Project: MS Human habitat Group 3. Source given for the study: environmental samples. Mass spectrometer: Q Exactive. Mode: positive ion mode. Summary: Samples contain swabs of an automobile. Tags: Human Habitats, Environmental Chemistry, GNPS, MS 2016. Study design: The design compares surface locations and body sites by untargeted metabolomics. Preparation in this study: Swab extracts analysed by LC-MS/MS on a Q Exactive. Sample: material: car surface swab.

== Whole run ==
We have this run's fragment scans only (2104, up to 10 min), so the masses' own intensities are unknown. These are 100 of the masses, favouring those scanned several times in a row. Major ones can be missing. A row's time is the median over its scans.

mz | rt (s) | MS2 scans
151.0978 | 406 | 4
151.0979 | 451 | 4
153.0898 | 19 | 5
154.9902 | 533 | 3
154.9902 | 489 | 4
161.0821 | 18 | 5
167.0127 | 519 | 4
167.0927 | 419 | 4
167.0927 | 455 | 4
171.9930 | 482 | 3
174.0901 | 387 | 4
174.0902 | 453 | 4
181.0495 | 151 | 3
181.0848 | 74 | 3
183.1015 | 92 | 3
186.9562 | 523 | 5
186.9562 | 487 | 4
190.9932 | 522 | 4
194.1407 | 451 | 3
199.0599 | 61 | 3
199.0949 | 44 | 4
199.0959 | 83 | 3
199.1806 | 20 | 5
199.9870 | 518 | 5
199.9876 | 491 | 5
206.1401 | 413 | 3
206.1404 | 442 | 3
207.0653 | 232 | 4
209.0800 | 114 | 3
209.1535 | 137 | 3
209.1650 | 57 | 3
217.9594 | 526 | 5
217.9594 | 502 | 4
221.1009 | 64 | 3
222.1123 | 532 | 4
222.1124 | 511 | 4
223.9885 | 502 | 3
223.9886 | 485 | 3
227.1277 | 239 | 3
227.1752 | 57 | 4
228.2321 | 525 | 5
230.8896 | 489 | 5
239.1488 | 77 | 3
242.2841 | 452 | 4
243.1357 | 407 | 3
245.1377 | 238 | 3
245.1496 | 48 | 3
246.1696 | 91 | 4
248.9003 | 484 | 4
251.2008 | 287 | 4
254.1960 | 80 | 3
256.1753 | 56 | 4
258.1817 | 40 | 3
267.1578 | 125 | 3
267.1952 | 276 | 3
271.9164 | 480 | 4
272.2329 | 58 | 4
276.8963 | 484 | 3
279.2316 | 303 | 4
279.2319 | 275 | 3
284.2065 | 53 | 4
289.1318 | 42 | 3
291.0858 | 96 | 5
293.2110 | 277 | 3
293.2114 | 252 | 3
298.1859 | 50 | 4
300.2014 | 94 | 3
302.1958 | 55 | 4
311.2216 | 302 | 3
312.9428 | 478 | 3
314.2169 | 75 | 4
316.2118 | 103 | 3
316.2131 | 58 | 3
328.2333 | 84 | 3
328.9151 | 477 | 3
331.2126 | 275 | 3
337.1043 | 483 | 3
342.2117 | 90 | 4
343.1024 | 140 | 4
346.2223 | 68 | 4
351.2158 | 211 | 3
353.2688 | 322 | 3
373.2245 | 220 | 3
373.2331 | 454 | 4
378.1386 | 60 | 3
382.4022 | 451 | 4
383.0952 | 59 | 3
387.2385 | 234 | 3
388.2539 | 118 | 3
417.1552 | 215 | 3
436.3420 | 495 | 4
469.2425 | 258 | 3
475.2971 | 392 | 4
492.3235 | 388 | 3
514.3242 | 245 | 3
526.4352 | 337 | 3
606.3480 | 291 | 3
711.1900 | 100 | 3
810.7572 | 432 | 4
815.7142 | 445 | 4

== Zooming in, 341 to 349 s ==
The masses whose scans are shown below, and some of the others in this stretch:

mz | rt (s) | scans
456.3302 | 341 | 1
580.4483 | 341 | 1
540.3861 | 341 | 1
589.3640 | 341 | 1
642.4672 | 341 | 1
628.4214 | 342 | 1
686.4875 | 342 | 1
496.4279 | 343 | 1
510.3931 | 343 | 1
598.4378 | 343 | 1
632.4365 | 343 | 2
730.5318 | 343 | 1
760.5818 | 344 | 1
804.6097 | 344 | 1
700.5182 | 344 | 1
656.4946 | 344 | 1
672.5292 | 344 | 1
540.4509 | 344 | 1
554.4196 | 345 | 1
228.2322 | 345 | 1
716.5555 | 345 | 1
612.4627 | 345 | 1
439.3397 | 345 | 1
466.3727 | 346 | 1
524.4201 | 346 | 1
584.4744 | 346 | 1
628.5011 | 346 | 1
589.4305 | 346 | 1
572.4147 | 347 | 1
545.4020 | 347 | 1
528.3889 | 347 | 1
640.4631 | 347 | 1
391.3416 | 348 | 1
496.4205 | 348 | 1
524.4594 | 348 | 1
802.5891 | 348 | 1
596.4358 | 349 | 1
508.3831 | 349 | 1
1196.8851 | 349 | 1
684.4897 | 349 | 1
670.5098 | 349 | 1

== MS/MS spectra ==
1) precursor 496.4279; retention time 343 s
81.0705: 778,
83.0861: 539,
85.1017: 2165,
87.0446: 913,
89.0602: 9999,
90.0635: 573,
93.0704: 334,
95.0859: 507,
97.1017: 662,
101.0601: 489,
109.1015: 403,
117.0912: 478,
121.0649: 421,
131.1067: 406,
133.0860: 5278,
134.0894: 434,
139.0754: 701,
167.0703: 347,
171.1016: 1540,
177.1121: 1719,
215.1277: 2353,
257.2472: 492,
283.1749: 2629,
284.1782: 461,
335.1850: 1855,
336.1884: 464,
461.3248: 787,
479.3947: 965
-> Small ions: 97.1017 C7H13+, 89.0602 C4H9O2+, 87.0446 C4H7O2+, 85.1017 C6H13+, 81.0705 C6H9+.

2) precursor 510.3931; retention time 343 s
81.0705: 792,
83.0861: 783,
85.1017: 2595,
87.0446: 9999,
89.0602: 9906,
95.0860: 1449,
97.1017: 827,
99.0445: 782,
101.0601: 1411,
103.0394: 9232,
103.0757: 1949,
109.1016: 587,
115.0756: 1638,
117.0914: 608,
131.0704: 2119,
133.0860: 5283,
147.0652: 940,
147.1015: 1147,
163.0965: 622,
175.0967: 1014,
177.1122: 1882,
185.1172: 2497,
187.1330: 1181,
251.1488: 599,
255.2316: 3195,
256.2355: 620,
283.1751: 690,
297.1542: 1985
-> Small ions: 103.0757 C5H11O2+, 103.0394 C4H7O3+, 89.0602 C4H9O2+, 87.0446 C4H7O2+, 85.1017 C6H13+. Ranked ion formulas (unconfirmed): C26H57NO6P+ 0.43.

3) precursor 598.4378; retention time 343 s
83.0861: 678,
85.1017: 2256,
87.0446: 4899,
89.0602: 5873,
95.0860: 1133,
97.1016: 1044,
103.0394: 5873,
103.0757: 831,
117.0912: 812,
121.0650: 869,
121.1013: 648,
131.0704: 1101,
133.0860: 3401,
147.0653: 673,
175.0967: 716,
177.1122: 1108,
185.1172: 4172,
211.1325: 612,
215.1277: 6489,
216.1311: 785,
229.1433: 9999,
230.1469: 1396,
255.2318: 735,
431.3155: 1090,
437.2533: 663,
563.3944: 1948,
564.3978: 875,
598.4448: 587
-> Small ions: 103.0394 C4H7O3+, 95.0860 C7H11+, 89.0602 C4H9O2+, 87.0446 C4H7O2+, 85.1017 C6H13+.

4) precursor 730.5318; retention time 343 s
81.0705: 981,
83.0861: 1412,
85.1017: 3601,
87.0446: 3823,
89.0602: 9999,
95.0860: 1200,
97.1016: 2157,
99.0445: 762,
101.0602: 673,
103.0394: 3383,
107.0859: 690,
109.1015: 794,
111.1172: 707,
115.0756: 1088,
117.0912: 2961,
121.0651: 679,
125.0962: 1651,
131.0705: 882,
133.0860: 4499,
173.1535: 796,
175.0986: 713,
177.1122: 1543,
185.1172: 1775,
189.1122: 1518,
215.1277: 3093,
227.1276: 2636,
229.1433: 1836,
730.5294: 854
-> [M+NH4]+ of C36H72O13; a weak lead is CCCCCCCCCCCCCCOCCOCCOCCOCCOCCOCCOCCOCCOCCOCCOCC(=O)O or something close to it. Estimated probability 0.51.
Chance of each structure for C36H72O13 [M+NH4]+: CCCCCCCCCCCCCCOCCOCCOCCOCCOCCOCCOCCOCCOCCOCCOCC(=O)O (0.38) | something else (0.62)

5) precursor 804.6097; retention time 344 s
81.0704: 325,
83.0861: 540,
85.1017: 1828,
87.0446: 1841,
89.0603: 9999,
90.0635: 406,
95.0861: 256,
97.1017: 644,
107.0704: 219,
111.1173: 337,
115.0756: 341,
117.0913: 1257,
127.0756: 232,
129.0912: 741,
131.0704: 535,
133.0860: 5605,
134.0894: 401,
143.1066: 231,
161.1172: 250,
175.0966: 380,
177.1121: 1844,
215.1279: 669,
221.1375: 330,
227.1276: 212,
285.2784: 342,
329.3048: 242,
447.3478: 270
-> Small ions: 117.0913 C6H13O2+, 97.1017 C7H13+, 89.0603 C4H9O2+, 87.0446 C4H7O2+, 85.1017 C6H13+.

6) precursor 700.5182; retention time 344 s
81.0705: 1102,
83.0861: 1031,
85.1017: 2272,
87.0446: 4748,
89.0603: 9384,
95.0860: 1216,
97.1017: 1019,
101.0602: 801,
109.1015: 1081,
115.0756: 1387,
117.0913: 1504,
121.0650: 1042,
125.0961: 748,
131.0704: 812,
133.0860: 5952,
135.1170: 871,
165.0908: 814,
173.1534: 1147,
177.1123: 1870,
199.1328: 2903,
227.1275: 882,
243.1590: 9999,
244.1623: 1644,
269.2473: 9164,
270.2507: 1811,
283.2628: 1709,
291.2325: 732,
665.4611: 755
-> Ion C35H74NO12+, likely [M+NH4]+ of C35H70O12; structure open. A better scan would help confirm this. Estimated probability 0.81.
Chance of each structure for C35H70O12 [M+NH4]+: CCCCCCCCCCCCCCC(=O)OCCOCCOCCOCCOCCOCCOCCOCCOCCOCCO (in silico) (0.13) | something else (0.87)

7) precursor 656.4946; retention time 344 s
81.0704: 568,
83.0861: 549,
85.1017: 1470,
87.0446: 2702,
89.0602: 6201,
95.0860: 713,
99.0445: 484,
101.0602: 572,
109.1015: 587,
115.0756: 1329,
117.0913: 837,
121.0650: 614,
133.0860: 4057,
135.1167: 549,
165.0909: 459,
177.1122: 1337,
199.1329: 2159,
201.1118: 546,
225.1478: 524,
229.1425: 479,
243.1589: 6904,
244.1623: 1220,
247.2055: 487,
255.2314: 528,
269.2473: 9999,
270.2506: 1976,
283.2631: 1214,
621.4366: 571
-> Ion C33H70NO11+, likely [M+NH4]+ of C33H66O11; structure open. A better scan would help confirm this. Estimated probability 0.85.
Chance of each structure for C33H66O11 [M+NH4]+: CCCCCCCCCCCCCCC(=O)OCCOCCOCCOCCOCCOCCOCCOCCOCCO (in silico) (0.13) | CC(C)CCCCCCCCCCCC(=O)OCCOCCOCCOCCOCCOCCOCCOCCOCCO (in silico) (0.03) | something else (0.84)

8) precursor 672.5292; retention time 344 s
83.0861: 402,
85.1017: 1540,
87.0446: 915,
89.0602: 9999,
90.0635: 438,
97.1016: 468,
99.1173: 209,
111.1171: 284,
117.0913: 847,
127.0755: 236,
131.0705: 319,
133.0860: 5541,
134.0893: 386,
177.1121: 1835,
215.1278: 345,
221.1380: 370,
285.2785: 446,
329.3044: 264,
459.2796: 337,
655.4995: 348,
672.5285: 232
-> [M+NH4]+ of C34H70O11; a weak lead is CCCCCCCCCCCCCCOCCOCCOCCOCCOCCOCCOCCOCCOCCOCCO or something close to it. Estimated probability 0.56.

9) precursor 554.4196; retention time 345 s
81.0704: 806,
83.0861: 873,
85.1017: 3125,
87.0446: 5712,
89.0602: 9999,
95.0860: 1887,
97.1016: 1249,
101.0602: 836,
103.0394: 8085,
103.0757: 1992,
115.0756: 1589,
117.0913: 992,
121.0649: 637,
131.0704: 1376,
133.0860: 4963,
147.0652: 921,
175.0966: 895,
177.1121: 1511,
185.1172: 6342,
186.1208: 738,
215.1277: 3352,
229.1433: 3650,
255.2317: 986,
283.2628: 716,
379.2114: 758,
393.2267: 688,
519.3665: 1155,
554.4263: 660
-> Small ions: 103.0757 C5H11O2+, 103.0394 C4H7O3+, 89.0602 C4H9O2+, 87.0446 C4H7O2+, 85.1017 C6H13+.

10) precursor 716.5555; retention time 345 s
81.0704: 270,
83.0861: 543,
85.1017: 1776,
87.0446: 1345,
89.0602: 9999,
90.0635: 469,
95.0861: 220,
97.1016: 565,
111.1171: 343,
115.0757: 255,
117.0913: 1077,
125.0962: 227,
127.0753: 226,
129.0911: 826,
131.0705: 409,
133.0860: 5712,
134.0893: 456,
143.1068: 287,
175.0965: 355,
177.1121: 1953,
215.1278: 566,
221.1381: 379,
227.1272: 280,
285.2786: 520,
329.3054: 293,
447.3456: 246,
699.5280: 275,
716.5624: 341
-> [M+NH4]+ of C36H74O12; a weak lead is CCCCCCCCCCCCCCOCCOCCOCCOCCOCCOCCOCCOCCOCCOCCOCCO or something close to it. Estimated probability 0.68. Likely class: Organooxygen compounds.

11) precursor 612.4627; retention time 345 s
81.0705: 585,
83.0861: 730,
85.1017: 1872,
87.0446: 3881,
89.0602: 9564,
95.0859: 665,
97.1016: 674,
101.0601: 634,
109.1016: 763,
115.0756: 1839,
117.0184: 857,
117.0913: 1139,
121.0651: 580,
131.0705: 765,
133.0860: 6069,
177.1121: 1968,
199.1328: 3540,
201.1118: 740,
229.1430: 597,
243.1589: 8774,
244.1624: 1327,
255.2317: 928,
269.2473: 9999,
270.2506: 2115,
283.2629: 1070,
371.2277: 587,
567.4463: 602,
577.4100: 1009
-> Small ions: 117.0913 C6H13O2+, 115.0756 C6H11O2+, 89.0602 C4H9O2+, 87.0446 C4H7O2+, 85.1017 C6H13+.

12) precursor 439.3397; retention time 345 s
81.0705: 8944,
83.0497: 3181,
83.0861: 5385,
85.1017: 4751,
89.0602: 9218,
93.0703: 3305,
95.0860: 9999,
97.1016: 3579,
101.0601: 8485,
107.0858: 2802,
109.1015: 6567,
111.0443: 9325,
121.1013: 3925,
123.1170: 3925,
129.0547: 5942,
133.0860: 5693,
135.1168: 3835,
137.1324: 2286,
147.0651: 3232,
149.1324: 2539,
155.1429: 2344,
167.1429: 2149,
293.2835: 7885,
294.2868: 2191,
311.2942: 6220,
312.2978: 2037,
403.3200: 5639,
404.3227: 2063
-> Precursor loses 2 H2O to 403.3200, C6H10O4 to 293.2835. Small ions: 111.0443 C6H7O2+, 101.0601 C5H9O2+, 95.0860 C7H11+, 89.0602 C4H9O2+, 81.0705 C6H9+.

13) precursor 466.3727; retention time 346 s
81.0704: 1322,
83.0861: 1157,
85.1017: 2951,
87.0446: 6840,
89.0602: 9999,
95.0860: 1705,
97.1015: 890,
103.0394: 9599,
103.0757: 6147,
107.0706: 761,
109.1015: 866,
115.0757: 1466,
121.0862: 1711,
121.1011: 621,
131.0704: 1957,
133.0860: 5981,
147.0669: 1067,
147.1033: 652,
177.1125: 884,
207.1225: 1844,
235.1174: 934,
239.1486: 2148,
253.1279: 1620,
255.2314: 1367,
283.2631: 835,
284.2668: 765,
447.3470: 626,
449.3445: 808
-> Ion formula probably C24H52NO7+. Estimated probability 0.52.
Chance of each structure for C24H48O7 [M+NH4]+: CCCCCCCCCCCCCCOCCOCCOCCOCCOCC(=O)O (0.31) | something else (0.69)

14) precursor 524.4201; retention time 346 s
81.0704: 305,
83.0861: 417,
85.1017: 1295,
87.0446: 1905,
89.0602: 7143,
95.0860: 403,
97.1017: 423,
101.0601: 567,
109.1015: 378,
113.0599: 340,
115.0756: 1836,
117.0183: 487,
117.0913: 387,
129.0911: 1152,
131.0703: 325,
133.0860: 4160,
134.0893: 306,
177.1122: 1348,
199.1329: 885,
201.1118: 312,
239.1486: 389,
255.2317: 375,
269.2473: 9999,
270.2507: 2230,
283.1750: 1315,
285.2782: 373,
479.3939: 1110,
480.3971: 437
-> Small ions: 115.0756 C6H11O2+, 101.0601 C5H9O2+, 89.0602 C4H9O2+, 87.0446 C4H7O2+, 85.1017 C6H13+.

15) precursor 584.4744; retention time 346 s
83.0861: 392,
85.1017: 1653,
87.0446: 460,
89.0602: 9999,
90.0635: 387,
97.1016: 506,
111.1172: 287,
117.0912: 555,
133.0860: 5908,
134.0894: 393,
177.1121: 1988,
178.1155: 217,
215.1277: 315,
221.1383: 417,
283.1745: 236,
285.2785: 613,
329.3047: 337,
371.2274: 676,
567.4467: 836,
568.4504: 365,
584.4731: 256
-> [M+NH4]+ of C30H62O9; a weak lead is CCCCCCCCCCCCCCOCCOCCOCCOCCOCCOCCOCCOCCO or something close to it. Estimated probability 0.65. Likely class: Organooxygen compounds.

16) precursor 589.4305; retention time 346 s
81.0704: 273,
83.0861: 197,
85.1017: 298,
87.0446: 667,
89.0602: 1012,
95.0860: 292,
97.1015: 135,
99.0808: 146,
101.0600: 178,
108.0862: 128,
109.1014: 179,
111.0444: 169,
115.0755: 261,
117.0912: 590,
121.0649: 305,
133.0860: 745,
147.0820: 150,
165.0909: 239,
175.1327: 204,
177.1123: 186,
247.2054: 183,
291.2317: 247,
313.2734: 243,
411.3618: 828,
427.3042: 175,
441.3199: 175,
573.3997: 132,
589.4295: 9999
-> Comes out with scan 15, and the two masses fit one molecule, C30H62O9, as [M+NH4]+ there and [M+Na]+ here. The ion is then C30H62NaO9+.

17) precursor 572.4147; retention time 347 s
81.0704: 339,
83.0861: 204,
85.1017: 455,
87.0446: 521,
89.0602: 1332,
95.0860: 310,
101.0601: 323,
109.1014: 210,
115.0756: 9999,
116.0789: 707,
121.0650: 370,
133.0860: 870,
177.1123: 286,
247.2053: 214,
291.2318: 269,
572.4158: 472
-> Ion C31H58NO8+, likely [M+NH4]+ of C31H54O8; structure open. Estimated probability 0.77.
Chance of each structure for C31H54O8 [M+NH4]+: CCCCCCCCCc1ccc(OCCOCCOCCOCCOCCOCCOC(=O)CCC)cc1 (0.20) | C=COCCOCCOCCOCCOCCOCCOCCOc1ccc(CCCCCCCCC)cc1 (0.07) | something else (0.73)

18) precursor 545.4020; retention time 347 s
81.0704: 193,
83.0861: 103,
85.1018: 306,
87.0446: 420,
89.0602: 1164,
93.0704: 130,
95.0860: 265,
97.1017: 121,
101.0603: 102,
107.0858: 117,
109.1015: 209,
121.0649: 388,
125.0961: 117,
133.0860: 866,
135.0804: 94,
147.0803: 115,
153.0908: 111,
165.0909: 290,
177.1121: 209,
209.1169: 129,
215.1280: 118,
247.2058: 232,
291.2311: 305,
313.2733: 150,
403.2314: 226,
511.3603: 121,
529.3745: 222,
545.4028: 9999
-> Ion C28H58NaO8+, likely [M+Na]+ of C28H58O8; structure open. Estimated probability 0.87. Likely class: Organooxygen compounds. Another ion of the same compound would help confirm this.

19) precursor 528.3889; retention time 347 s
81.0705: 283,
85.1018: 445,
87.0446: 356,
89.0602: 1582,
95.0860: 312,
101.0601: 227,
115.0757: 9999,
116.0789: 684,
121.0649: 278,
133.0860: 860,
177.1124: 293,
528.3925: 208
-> Ion C29H54NO7+, likely [M+NH4]+ of C29H50O7; structure open. Estimated probability 0.74.

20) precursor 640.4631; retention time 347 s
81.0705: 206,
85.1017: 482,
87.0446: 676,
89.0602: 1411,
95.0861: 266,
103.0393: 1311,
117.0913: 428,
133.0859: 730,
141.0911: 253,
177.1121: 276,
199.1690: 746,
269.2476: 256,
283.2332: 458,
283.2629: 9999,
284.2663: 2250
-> [M+NH4]+ of C32H62O11; a weak lead is CCCCCCCCCCCCCCCC(=O)OCCOCCOCCOCCOCCOCCOCCOCC(=O)O or something close to it. Estimated probability 0.66. Likely class: Carboxylic acids and derivatives.

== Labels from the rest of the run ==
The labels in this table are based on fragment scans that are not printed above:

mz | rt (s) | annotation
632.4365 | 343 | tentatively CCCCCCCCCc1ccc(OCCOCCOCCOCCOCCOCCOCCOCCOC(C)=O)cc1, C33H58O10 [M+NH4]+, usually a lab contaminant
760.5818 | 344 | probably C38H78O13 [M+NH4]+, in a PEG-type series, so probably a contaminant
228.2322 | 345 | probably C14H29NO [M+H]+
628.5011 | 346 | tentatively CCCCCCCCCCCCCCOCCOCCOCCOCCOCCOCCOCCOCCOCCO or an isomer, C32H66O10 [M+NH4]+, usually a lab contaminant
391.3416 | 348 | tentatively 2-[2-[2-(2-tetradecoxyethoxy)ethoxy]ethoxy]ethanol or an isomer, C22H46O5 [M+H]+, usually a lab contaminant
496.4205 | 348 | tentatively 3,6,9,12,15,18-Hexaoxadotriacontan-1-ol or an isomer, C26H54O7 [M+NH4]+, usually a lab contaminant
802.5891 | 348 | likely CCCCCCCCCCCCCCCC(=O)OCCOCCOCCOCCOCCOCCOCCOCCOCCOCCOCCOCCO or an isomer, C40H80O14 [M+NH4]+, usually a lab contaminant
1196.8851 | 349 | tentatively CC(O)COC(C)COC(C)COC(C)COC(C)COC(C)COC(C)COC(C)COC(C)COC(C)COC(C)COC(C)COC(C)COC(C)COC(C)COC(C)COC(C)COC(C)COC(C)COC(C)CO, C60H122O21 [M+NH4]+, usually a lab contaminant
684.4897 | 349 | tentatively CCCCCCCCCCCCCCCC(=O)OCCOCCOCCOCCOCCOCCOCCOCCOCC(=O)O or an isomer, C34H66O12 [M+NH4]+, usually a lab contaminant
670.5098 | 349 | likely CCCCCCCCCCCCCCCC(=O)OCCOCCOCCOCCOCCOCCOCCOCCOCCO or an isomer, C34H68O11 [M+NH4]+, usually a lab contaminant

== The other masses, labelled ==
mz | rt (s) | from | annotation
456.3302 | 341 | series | likely an ethoxylated polymer, one of a series 44.026 Da apart in neutral mass
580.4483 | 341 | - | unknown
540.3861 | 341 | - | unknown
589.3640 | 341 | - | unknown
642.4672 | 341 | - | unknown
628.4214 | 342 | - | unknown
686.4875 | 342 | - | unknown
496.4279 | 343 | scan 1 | unknown
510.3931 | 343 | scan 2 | unknown
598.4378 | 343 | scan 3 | unknown
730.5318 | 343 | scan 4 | tentatively CCCCCCCCCCCCCCOCCOCCOCCOCCOCCOCCOCCOCCOCCOCCOCC(=O)O or an isomer, C36H72O13 [M+NH4]+, usually a lab contaminant
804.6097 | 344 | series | likely an ethoxylated polymer, one of a series 44.026 Da apart in neutral mass
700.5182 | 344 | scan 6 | probably C35H70O12 [M+NH4]+
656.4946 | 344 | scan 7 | probably C33H66O11 [M+NH4]+
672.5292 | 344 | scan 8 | tentatively CCCCCCCCCCCCCCOCCOCCOCCOCCOCCOCCOCCOCCOCCOCCO or an isomer, C34H70O11 [M+NH4]+, usually a lab contaminant
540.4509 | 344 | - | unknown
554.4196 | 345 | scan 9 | unknown
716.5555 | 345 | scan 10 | tentatively CCCCCCCCCCCCCCOCCOCCOCCOCCOCCOCCOCCOCCOCCOCCOCCO or an isomer, C36H74O12 [M+NH4]+, usually a lab contaminant
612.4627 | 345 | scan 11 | unknown
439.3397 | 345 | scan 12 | unknown
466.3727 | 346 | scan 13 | tentatively C24H52NO7+
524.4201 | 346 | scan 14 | unknown
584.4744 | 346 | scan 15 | tentatively CCCCCCCCCCCCCCOCCOCCOCCOCCOCCOCCOCCOCCO or an isomer, C30H62O9 [M+NH4]+, usually a lab contaminant
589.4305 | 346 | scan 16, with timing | probably [M+Na]+ of the molecule that gives 584.4744 (tentatively CCCCCCCCCCCCCCOCCOCCOCCOCCOCCOCCOCCOCCO or an isomer), usually a lab contaminant
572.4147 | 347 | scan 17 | probably C31H54O8 [M+NH4]+
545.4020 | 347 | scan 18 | probably C28H58O8 [M+Na]+
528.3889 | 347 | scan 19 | probably C29H50O7 [M+NH4]+
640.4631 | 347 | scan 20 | tentatively CCCCCCCCCCCCCCCC(=O)OCCOCCOCCOCCOCCOCCOCCOCC(=O)O or an isomer, C32H62O11 [M+NH4]+, usually a lab contaminant
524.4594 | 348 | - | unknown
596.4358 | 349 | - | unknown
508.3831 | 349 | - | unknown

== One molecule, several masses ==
- At 346 s, 2 masses probably come from one molecule, tentatively CCCCCCCCCCCCCCOCCOCCOCCOCCOCCOCCOCCOCCO or an isomer (C30H62O9), usually a lab contaminant: 584.4744 [M+NH4]+ and 589.4305 [M+Na]+.